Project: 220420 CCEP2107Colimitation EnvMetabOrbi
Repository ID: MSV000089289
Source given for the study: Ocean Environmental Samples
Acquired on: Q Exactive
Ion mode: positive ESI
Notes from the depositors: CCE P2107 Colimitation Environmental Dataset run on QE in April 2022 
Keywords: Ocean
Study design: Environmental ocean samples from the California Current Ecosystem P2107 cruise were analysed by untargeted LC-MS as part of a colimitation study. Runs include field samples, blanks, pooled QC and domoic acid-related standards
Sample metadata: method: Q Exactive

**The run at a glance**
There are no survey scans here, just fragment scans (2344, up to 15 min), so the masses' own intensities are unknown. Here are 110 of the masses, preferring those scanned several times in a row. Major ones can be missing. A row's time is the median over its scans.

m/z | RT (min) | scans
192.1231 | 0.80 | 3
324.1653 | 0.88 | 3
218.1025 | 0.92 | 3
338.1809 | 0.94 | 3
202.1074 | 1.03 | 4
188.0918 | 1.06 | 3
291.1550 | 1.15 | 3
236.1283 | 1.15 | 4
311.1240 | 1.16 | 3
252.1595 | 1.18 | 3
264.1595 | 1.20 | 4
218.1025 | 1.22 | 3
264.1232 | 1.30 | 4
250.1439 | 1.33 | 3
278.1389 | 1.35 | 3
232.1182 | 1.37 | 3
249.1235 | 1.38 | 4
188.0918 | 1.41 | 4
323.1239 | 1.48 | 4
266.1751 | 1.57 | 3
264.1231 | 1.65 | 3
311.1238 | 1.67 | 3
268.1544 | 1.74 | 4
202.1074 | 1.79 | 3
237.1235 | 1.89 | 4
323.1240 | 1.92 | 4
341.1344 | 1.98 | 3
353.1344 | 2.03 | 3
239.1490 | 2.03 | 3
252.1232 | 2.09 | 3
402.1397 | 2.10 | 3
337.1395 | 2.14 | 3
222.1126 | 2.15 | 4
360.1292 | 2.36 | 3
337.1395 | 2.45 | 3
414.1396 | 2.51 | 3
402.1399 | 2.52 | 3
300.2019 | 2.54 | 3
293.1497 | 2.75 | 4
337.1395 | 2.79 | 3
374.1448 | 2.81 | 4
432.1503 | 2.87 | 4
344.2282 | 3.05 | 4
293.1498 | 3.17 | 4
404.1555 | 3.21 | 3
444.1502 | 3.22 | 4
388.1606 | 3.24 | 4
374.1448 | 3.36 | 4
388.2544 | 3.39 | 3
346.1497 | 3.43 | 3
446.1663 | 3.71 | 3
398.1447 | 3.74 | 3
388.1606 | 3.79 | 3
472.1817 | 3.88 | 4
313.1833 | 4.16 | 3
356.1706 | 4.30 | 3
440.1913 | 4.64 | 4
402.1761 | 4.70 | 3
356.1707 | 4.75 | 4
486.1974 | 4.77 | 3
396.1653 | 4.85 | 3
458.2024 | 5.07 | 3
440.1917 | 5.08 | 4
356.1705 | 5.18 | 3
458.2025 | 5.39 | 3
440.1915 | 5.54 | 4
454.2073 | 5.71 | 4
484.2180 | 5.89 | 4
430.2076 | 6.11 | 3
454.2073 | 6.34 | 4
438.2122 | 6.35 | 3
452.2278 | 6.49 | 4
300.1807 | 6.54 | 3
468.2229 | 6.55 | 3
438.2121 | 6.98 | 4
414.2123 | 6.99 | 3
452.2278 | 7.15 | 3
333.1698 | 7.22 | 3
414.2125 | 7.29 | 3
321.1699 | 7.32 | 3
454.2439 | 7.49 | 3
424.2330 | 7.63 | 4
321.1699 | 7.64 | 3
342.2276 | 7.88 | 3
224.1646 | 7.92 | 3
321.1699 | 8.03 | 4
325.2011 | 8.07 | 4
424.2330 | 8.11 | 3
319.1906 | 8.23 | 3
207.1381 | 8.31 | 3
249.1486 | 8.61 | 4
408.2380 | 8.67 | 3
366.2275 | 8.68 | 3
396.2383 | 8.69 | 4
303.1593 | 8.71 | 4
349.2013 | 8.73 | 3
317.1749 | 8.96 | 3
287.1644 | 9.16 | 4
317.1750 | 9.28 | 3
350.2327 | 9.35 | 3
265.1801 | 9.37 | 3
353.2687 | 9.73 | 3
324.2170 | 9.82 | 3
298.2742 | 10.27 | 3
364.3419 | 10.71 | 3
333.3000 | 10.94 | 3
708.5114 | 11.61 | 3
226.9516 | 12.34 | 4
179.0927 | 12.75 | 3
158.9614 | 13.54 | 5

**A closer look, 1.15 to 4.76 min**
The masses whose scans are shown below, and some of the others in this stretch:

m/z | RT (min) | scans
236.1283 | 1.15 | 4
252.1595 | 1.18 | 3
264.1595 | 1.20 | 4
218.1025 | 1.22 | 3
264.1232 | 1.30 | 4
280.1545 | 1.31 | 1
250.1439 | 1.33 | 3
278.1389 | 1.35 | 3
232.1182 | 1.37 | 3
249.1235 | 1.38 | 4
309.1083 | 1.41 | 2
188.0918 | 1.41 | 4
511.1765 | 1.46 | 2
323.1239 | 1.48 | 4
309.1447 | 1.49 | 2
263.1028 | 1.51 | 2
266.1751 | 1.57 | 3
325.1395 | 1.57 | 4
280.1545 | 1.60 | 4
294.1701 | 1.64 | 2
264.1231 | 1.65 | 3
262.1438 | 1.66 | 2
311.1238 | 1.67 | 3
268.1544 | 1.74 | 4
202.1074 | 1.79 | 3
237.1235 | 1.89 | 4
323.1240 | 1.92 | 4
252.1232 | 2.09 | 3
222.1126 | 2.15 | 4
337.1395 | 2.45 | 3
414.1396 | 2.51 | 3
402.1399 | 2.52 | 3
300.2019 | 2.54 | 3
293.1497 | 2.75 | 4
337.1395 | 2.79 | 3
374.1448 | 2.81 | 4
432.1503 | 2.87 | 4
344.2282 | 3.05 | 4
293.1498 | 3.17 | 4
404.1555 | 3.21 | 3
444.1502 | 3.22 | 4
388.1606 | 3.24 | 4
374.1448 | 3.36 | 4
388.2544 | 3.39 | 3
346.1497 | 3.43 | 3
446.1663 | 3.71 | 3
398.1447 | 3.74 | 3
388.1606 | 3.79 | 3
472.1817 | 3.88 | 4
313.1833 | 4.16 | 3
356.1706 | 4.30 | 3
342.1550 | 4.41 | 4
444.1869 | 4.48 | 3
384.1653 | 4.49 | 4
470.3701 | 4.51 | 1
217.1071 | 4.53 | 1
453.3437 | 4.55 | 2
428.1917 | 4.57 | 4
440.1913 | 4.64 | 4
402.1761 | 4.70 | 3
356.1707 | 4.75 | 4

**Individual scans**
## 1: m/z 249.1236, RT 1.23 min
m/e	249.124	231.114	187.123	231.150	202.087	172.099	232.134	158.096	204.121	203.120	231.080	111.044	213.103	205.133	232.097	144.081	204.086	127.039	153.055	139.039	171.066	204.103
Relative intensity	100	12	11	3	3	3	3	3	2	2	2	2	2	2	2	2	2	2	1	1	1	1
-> Ion C13H17N2O3+, likely [M+H]+ of C13H16N2O3; structure open. Estimated probability 0.86.
Fragment ions: 111.044 C6H7O2+; 127.039 C6H7O3+; 139.039 C7H7O3+; 144.081 C10H10N+; 153.055 C8H9O3+ loss of C5H8N2; 158.096 C11H12N+ loss of C2H5NO3; 172.099 C11H12N2+•; 187.123 C12H15N2+ loss of CH2O3; 202.087 C12H12NO2+ loss of CH5NO; 204.103 C12H14NO2+ loss of CH3NO; 205.133 C12H17N2O+ loss of CO2; 213.103 C13H13N2O+ loss of 2 H2O; 231.114 C13H15N2O2+ loss of H2O; 232.097 C13H14NO3+ loss of NH3; 249.124 precursor

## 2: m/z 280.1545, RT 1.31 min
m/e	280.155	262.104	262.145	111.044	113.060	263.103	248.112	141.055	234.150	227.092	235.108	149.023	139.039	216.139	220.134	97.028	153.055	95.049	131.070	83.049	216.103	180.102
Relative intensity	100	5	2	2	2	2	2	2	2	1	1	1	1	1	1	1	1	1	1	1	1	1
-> The ion is C15H22NO4+. Estimated probability 0.97.
Fragment ions: 83.049 C5H7O+; 95.049 C6H7O+; 97.028 C5H5O2+; 111.044 C6H7O2+; 113.060 C6H9O2+; 131.070 C6H11O3+; 139.039 C7H7O3+; 141.055 C7H9O3+; 149.023 C8H5O3+; 153.055 C8H9O3+; 180.102 C10H14NO2+; 216.103 C13H14NO2+; 216.139 C14H18NO+ loss of CH2O2 + H2O; 220.134 C13H18NO2+ loss of C2H4O2; 234.150 C14H20NO2+ loss of CH2O2; 280.155 precursor

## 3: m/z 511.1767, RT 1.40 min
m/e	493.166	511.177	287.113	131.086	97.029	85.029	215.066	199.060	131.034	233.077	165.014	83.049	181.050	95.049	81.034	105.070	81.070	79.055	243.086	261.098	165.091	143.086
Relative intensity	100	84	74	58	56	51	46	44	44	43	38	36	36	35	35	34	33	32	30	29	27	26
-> Mass differences fit H2O to 493.166. Small ions: 165.091 C10H13O2+, 143.086 C11H11+, 131.086 C10H11+, 131.034 C5H7O4+, 105.070 C8H9+, 97.029 C5H5O2+, 95.049 C6H7O+, 85.029 C4H5O2+, 83.049 C5H7O+, 81.070 C6H9+, 81.034 C5H5O+, 79.055 C6H7+.

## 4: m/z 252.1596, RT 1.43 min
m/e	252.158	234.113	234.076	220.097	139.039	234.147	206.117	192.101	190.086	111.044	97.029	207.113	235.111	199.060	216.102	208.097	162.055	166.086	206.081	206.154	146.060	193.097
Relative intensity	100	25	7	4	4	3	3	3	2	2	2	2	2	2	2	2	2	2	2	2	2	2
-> Mass differences fit C2H6O to 206.117. Small ions: 139.039 C7H7O3+, 111.044 C6H7O2+, 97.029 C5H5O2+.

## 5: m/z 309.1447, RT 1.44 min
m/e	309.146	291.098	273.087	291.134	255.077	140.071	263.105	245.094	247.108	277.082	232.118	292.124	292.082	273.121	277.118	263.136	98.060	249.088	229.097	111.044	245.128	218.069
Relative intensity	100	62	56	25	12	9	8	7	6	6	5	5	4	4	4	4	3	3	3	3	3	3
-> The ion is C15H21N2O5+. This scan alone may not settle the call.

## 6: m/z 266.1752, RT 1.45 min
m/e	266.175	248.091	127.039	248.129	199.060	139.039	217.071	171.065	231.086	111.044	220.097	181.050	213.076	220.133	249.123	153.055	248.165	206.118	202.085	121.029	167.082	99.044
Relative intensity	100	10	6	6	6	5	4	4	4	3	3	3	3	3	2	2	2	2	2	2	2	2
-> Best ion formula, uncertain: C15H24NO3+.

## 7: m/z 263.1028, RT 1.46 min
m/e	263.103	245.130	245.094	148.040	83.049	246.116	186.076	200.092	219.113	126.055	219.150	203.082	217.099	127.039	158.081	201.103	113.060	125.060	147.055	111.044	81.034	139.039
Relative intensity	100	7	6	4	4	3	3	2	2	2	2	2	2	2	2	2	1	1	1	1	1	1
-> The ion is C13H15N2O4+. Estimated probability 0.99.
Fragment ions: 81.034 C5H5O+; 83.049 C5H7O+; 111.044 C6H7O2+; 113.060 C6H9O2+; 125.060 C7H9O2+; 126.055 C6H8NO2+; 127.039 C6H7O3+; 139.039 C7H7O3+; 147.055 C8H7N2O+; 148.040 C8H6NO2+; 158.081 C7H12NO3+; 186.076 C8H12NO4+ loss of C5H3N; 201.103 C12H13N2O+ loss of CH2O3; 203.082 C11H11N2O2+ loss of C2H4O2; 219.113 C12H15N2O2+ loss of CO2; 263.103 precursor

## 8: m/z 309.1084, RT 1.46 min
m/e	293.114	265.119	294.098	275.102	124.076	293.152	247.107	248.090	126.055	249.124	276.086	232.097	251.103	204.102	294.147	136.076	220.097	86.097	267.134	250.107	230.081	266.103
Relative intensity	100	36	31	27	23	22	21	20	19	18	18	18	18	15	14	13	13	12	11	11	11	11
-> Best ion formula, uncertain: C14H17N2O6+. Estimated probability 0.52.
Fragment ions: 86.097 C5H12N+; 124.076 C7H10NO+; 126.055 C6H8NO2+; 136.076 C8H10NO+; 204.102 C12H14NO2+; 220.097 C12H14NO3+ loss of C2H3NO3; 230.081 C13H12NO3+ loss of CH5NO3; 232.097 C13H14NO3+ loss of CH3NO3; 247.107 C13H15N2O3+ loss of CH2O3; 250.107 C13H16NO4+ loss of CHNO2; 251.103 C12H15N2O4+ loss of C2H2O2; 265.119 C13H17N2O4+ loss of CO2; 266.103 C13H16NO5+ loss of HNCO

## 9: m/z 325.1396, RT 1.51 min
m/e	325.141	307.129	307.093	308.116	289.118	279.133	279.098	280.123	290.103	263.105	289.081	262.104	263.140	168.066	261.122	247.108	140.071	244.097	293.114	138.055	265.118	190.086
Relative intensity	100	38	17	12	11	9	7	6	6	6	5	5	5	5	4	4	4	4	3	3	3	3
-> Ion C15H21N2O6+, likely [M+H]+ of C15H20N2O6; structure open. Estimated probability 0.75.
Fragment ions: 138.055 C7H8NO2+; 140.071 C7H10NO2+; 168.066 C8H10NO3+; 190.086 C11H12NO2+; 244.097 C14H14NO3+; 247.108 C13H15N2O3+ loss of C2H6O3; 263.140 C14H19N2O3+ loss of CH2O3; 265.118 C13H17N2O4+ loss of C2H4O2; 279.098 C13H15N2O5+ loss of C2H6O; 289.118 C15H17N2O4+ loss of 2 H2O; 290.103 C15H16NO5+ loss of H2O + NH3; 293.114 C14H17N2O5+ loss of CH4O; 307.129 C15H19N2O5+ loss of H2O; 325.141 precursor

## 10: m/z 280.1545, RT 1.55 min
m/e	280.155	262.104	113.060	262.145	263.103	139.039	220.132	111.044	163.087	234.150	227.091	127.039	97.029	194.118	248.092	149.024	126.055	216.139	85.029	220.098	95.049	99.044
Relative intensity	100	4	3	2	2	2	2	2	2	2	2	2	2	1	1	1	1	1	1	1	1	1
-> The ion is C15H22NO4+. Estimated probability 0.97.
Fragment ions: 85.029 C4H5O2+; 95.049 C6H7O+; 97.029 C5H5O2+; 99.044 C5H7O2+; 111.044 C6H7O2+; 113.060 C6H9O2+; 126.055 C6H8NO2+; 127.039 C6H7O3+; 139.039 C7H7O3+; 149.024 C8H5O3+; 194.118 C11H16NO2+ loss of C4H6O2; 216.139 C14H18NO+ loss of CH2O2 + H2O; 220.098 C12H14NO3+ loss of C3H8O; 280.155 precursor

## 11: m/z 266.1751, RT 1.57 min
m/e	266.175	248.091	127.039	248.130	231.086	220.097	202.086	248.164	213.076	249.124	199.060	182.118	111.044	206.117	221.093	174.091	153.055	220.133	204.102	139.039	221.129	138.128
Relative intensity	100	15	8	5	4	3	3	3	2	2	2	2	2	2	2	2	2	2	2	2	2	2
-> Best ion formula, uncertain: C15H24NO3+.

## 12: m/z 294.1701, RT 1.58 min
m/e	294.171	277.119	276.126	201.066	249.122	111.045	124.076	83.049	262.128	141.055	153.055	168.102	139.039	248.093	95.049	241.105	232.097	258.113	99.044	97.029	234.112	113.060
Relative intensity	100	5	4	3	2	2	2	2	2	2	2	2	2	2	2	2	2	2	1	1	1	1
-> Best ion formula, uncertain: C16H24NO4+. Estimated probability 0.57.
Fragment ions: 83.049 C5H7O+; 95.049 C6H7O+; 97.029 C5H5O2+; 99.044 C5H7O2+; 111.045 C6H7O2+; 113.060 C6H9O2+; 124.076 C7H10NO+; 139.039 C7H7O3+; 141.055 C7H9O3+; 153.055 C8H9O3+; 168.102 C9H14NO2+; 232.097 C13H14NO3+; 234.112 C13H16NO3+ loss of C3H8O; 294.171 precursor

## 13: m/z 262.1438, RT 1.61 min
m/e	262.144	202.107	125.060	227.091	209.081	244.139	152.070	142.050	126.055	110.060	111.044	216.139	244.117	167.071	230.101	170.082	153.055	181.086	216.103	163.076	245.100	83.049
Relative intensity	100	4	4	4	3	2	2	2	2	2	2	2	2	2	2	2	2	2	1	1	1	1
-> Best ion formula, uncertain: C15H20NO3+. Estimated probability 0.75.
Fragment ions: 83.049 C5H7O+; 110.060 C6H8NO+; 111.044 C6H7O2+; 125.060 C7H9O2+; 126.055 C6H8NO2+; 142.050 C6H8NO3+; 152.070 C8H10NO2+; 153.055 C8H9O3+; 163.076 C10H11O2+ loss of C5H9NO; 167.071 C9H11O3+ loss of C6H9N; 170.082 C8H12NO3+ loss of C7H8; 181.086 C10H13O3+ loss of C5H7N; 216.103 C13H14NO2+ loss of C2H6O; 216.139 C14H18NO+ loss of CH2O2; 262.144 precursor

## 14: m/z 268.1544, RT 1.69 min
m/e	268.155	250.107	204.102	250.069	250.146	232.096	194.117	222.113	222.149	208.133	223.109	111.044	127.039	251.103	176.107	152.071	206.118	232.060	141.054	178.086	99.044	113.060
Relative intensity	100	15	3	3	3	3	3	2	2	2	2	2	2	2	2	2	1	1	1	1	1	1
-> The ion is C14H22NO4+.

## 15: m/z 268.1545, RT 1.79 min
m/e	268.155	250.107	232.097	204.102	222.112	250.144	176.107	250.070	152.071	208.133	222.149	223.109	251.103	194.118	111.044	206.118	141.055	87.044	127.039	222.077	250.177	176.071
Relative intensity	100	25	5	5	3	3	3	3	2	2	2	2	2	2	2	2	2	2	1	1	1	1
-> The ion is C14H22NO4+.

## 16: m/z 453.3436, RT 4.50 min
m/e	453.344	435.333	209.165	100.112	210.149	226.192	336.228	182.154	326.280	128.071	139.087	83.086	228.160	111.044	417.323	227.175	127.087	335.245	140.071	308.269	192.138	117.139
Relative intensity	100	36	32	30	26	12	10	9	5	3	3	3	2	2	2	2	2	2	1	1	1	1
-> The ion is C24H45N4O4+. Estimated probability 1.00. Likely class: Lactams.
Fragment ions: 83.086 C6H11+; 100.112 C6H14N+; 111.044 C6H7O2+; 127.087 C6H11N2O+; 128.071 C6H10NO2+; 139.087 C7H11N2O+; 140.071 C7H10NO2+; 182.154 C11H20NO+; 209.165 C12H21N2O+; 210.149 C12H20NO2+; 226.192 C12H24N3O+; 227.175 C12H23N2O2+; 228.160 C12H22NO3+; 326.280 C18H36N3O2+; 335.245 C18H31N4O2+; 336.228 C18H30N3O3+; 417.323 C24H41N4O2+ loss of 2 H2O; 435.333 C24H43N4O3+ loss of H2O; 453.344 precursor

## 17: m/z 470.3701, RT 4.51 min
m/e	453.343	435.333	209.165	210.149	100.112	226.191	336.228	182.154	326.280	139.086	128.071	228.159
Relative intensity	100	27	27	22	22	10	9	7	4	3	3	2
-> Tentatively O=C1CCCCC(=O)NCCCCCCNC(=O)CCCCC(=O)NCCCCCCN1 (C24H44N4O4, [M+NH4]+). Estimated probability 0.68. Likely class: Lactams.
Possible structures for C24H44N4O4 [M+NH4]+ (probability): O=C1CCCCC(=O)NCCCCCCNC(=O)CCCCC(=O)NCCCCCCN1: 0.68; other: 0.32
Fragment ions: 100.112 C6H14N+; 182.154 C11H20NO+; 209.165 C12H21N2O+; 210.149 C12H20NO2+; 226.191 C12H24N3O+; 435.333 C24H43N4O3+ loss of H2O + NH3; 453.343 C24H45N4O4+ loss of NH3

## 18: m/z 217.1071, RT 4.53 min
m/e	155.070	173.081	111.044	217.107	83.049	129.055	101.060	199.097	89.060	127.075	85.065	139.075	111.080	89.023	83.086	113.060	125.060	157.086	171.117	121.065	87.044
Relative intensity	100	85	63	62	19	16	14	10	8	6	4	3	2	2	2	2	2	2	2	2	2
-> The ion is C10H17O5+. Estimated probability 0.99.
Fragment ions: 83.049 C5H7O+; 85.065 C5H9O+; 89.060 C4H9O2+; 101.060 C5H9O2+; 111.044 C6H7O2+; 127.075 C7H11O2+ loss of C3H6O3; 129.055 C6H9O3+ loss of C4H8O2; 155.070 C8H11O3+ loss of C2H6O2; 173.081 C8H13O4+ loss of C2H4O; 199.097 C10H15O4+ loss of H2O; 217.107 precursor

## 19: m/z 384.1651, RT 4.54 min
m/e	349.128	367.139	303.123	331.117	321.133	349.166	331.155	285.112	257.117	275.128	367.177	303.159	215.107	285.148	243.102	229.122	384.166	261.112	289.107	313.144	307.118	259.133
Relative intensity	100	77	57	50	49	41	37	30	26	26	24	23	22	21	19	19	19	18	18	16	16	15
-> The ion is C18H26NO8+. Estimated probability 1.00.
Fragment ions: 215.107 C14H15O2+; 229.122 C15H17O2+; 243.102 C15H15O3+; 257.117 C16H17O3+; 259.133 C16H19O3+; 261.112 C15H17O4+; 275.128 C16H19O4+; 285.112 C17H17O4+; 289.107 C16H17O5+; 303.123 C17H19O5+; 307.118 C16H19O6+ loss of C2H7NO2; 321.133 C17H21O6+ loss of CH5NO2; 331.117 C18H19O6+ loss of 2 H2O + NH3; 349.128 C18H21O7+ loss of H2O + NH3; 367.139 C18H23O8+ loss of NH3; 384.166 precursor

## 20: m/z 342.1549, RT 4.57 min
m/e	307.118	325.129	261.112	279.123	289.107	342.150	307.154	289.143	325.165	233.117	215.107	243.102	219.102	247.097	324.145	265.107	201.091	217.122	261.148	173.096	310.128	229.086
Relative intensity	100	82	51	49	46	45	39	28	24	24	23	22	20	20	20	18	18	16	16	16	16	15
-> The ion is C16H24NO7+. Estimated probability 1.00.
Fragment ions: 173.096 C12H13O+; 201.091 C13H13O2+; 215.107 C14H15O2+; 217.122 C14H17O2+; 219.102 C13H15O3+; 229.086 C14H13O3+; 233.117 C14H17O3+; 243.102 C15H15O3+; 247.097 C14H15O4+; 261.112 C15H17O4+; 265.107 C14H17O5+ loss of C2H7NO2; 279.123 C15H19O5+ loss of CH5NO2; 289.107 C16H17O5+ loss of 2 H2O + NH3; 307.118 C16H19O6+ loss of H2O + NH3; 324.145 C16H22NO6+ loss of H2O; 325.129 C16H21O7+ loss of NH3

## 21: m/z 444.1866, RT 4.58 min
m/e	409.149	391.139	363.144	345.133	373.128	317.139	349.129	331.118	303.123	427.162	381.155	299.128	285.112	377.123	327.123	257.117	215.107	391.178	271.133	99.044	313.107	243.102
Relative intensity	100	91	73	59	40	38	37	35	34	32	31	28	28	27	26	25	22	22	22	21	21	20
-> Ion C20H30NO10+, likely [M+NH4]+ of C20H26O10; structure open. Estimated probability 0.98.
Fragment ions: 99.044 C5H7O2+; 215.107 C14H15O2+; 243.102 C15H15O3+; 271.133 C17H19O3+; 285.112 C17H17O4+; 299.128 C18H19O4+; 303.123 C17H19O5+; 313.107 C18H17O5+; 317.139 C18H21O5+; 327.123 C19H19O5+; 331.118 C18H19O6+; 345.133 C19H21O6+; 349.129 C18H21O7+; 363.144 C19H23O7+; 373.128 C20H21O7+; 377.123 C19H21O8+; 381.155 C19H25O8+ loss of CH5NO2; 391.139 C20H23O8+ loss of 2 H2O + NH3; 409.149 C20H25O9+ loss of H2O + NH3

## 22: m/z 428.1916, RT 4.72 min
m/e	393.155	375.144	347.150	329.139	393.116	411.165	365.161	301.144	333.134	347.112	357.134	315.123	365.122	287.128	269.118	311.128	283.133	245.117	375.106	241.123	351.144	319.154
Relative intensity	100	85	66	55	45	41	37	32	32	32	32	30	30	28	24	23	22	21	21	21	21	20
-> Ion C20H30NO9+, likely [M+NH4]+ of C20H26O9; structure open. Estimated probability 0.98.
Fragment ions: 245.117 C15H17O3+; 269.118 C17H17O3+; 283.133 C18H19O3+; 287.128 C17H19O4+; 301.144 C18H21O4+; 311.128 C19H19O4+; 315.123 C18H19O5+; 319.154 C18H23O5+; 329.139 C19H21O5+; 333.134 C18H21O6+; 347.112 C18H19O7+; 347.150 C19H23O6+; 351.144 C18H23O7+ loss of C2H7NO2; 357.134 C20H21O6+; 365.122 C18H21O8+; 365.161 C19H25O7+ loss of CH5NO2; 375.144 C20H23O7+ loss of 2 H2O + NH3; 393.155 C20H25O8+ loss of H2O + NH3; 411.165 C20H27O9+ loss of NH3

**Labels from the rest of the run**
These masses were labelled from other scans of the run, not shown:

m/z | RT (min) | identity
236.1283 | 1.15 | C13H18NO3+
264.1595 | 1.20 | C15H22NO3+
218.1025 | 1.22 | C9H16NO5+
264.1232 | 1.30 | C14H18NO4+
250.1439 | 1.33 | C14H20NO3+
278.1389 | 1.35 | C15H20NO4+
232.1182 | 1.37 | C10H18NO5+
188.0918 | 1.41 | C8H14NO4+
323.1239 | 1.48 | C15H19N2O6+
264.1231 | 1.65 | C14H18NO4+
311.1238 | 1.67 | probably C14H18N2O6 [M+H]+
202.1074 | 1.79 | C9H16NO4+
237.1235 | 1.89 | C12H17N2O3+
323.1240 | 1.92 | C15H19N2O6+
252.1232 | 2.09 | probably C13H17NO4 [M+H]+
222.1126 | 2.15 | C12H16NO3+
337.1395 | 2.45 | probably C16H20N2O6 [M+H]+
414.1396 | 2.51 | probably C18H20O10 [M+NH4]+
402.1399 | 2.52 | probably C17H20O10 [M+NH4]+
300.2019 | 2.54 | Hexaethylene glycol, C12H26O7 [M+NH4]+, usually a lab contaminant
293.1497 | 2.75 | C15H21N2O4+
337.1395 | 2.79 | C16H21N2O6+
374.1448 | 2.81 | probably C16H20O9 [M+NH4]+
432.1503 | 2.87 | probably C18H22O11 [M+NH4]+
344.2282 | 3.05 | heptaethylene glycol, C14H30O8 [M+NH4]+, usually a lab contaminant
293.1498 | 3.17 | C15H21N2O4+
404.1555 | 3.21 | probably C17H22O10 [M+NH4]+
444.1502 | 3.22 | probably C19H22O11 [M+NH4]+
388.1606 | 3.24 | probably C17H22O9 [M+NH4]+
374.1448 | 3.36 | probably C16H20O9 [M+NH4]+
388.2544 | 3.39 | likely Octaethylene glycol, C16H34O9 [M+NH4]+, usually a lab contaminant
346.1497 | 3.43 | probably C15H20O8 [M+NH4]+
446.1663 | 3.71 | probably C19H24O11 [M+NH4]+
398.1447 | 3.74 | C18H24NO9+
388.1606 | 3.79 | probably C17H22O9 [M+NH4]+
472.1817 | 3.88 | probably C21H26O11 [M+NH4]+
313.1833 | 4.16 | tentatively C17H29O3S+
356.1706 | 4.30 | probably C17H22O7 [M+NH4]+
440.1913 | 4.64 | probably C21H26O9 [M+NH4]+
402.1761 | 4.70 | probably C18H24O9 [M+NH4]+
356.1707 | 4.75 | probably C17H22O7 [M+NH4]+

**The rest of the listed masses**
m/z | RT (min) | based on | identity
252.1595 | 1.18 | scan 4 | unassigned
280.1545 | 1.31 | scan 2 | C15H22NO4+
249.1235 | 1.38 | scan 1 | probably C13H16N2O3 [M+H]+
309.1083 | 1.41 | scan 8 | tentatively C14H17N2O6+
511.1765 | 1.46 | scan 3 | unassigned
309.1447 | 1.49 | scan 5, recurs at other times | probably C15H21N2O5+ (perhaps background, or a peak's tail)
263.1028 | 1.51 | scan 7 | C13H15N2O4+
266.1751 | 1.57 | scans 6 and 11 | tentatively C15H24NO3+
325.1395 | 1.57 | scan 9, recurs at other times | probably C15H20N2O6 [M+H]+ (perhaps background, or a peak's tail)
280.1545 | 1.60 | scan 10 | C15H22NO4+
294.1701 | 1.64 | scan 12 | tentatively C16H24NO4+
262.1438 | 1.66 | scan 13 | tentatively C15H20NO3+
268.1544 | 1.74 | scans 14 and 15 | probably C14H22NO4+
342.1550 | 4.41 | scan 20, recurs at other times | C16H24NO7+ (perhaps background, or a peak's tail)
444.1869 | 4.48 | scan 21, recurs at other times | probably C20H26O10 [M+NH4]+ (perhaps background, or a peak's tail)
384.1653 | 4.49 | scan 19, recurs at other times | C18H26NO8+ (perhaps background, or a peak's tail)
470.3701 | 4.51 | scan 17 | tentatively O=C1CCCCC(=O)NCCCCCCNC(=O)CCCCC(=O)NCCCCCCN1, C24H44N4O4 [M+NH4]+, usually a lab contaminant
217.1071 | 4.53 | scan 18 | C10H17O5+
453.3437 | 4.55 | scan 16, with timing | probably [M+H]+ of the molecule that gives 470.3701 (tentatively O=C1CCCCC(=O)NCCCCCCNC(=O)CCCCC(=O)NCCCCCCN1), usually a lab contaminant
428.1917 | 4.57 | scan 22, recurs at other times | probably C20H26O9 [M+NH4]+ (perhaps background, or a peak's tail)

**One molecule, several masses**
- At 4.51 min, 2 masses probably come from one molecule, tentatively O=C1CCCCC(=O)NCCCCCCNC(=O)CCCCC(=O)NCCCCCCN1 (C24H44N4O4), usually a lab contaminant: 470.3701 [M+NH4]+ and 453.3437 [M+H]+.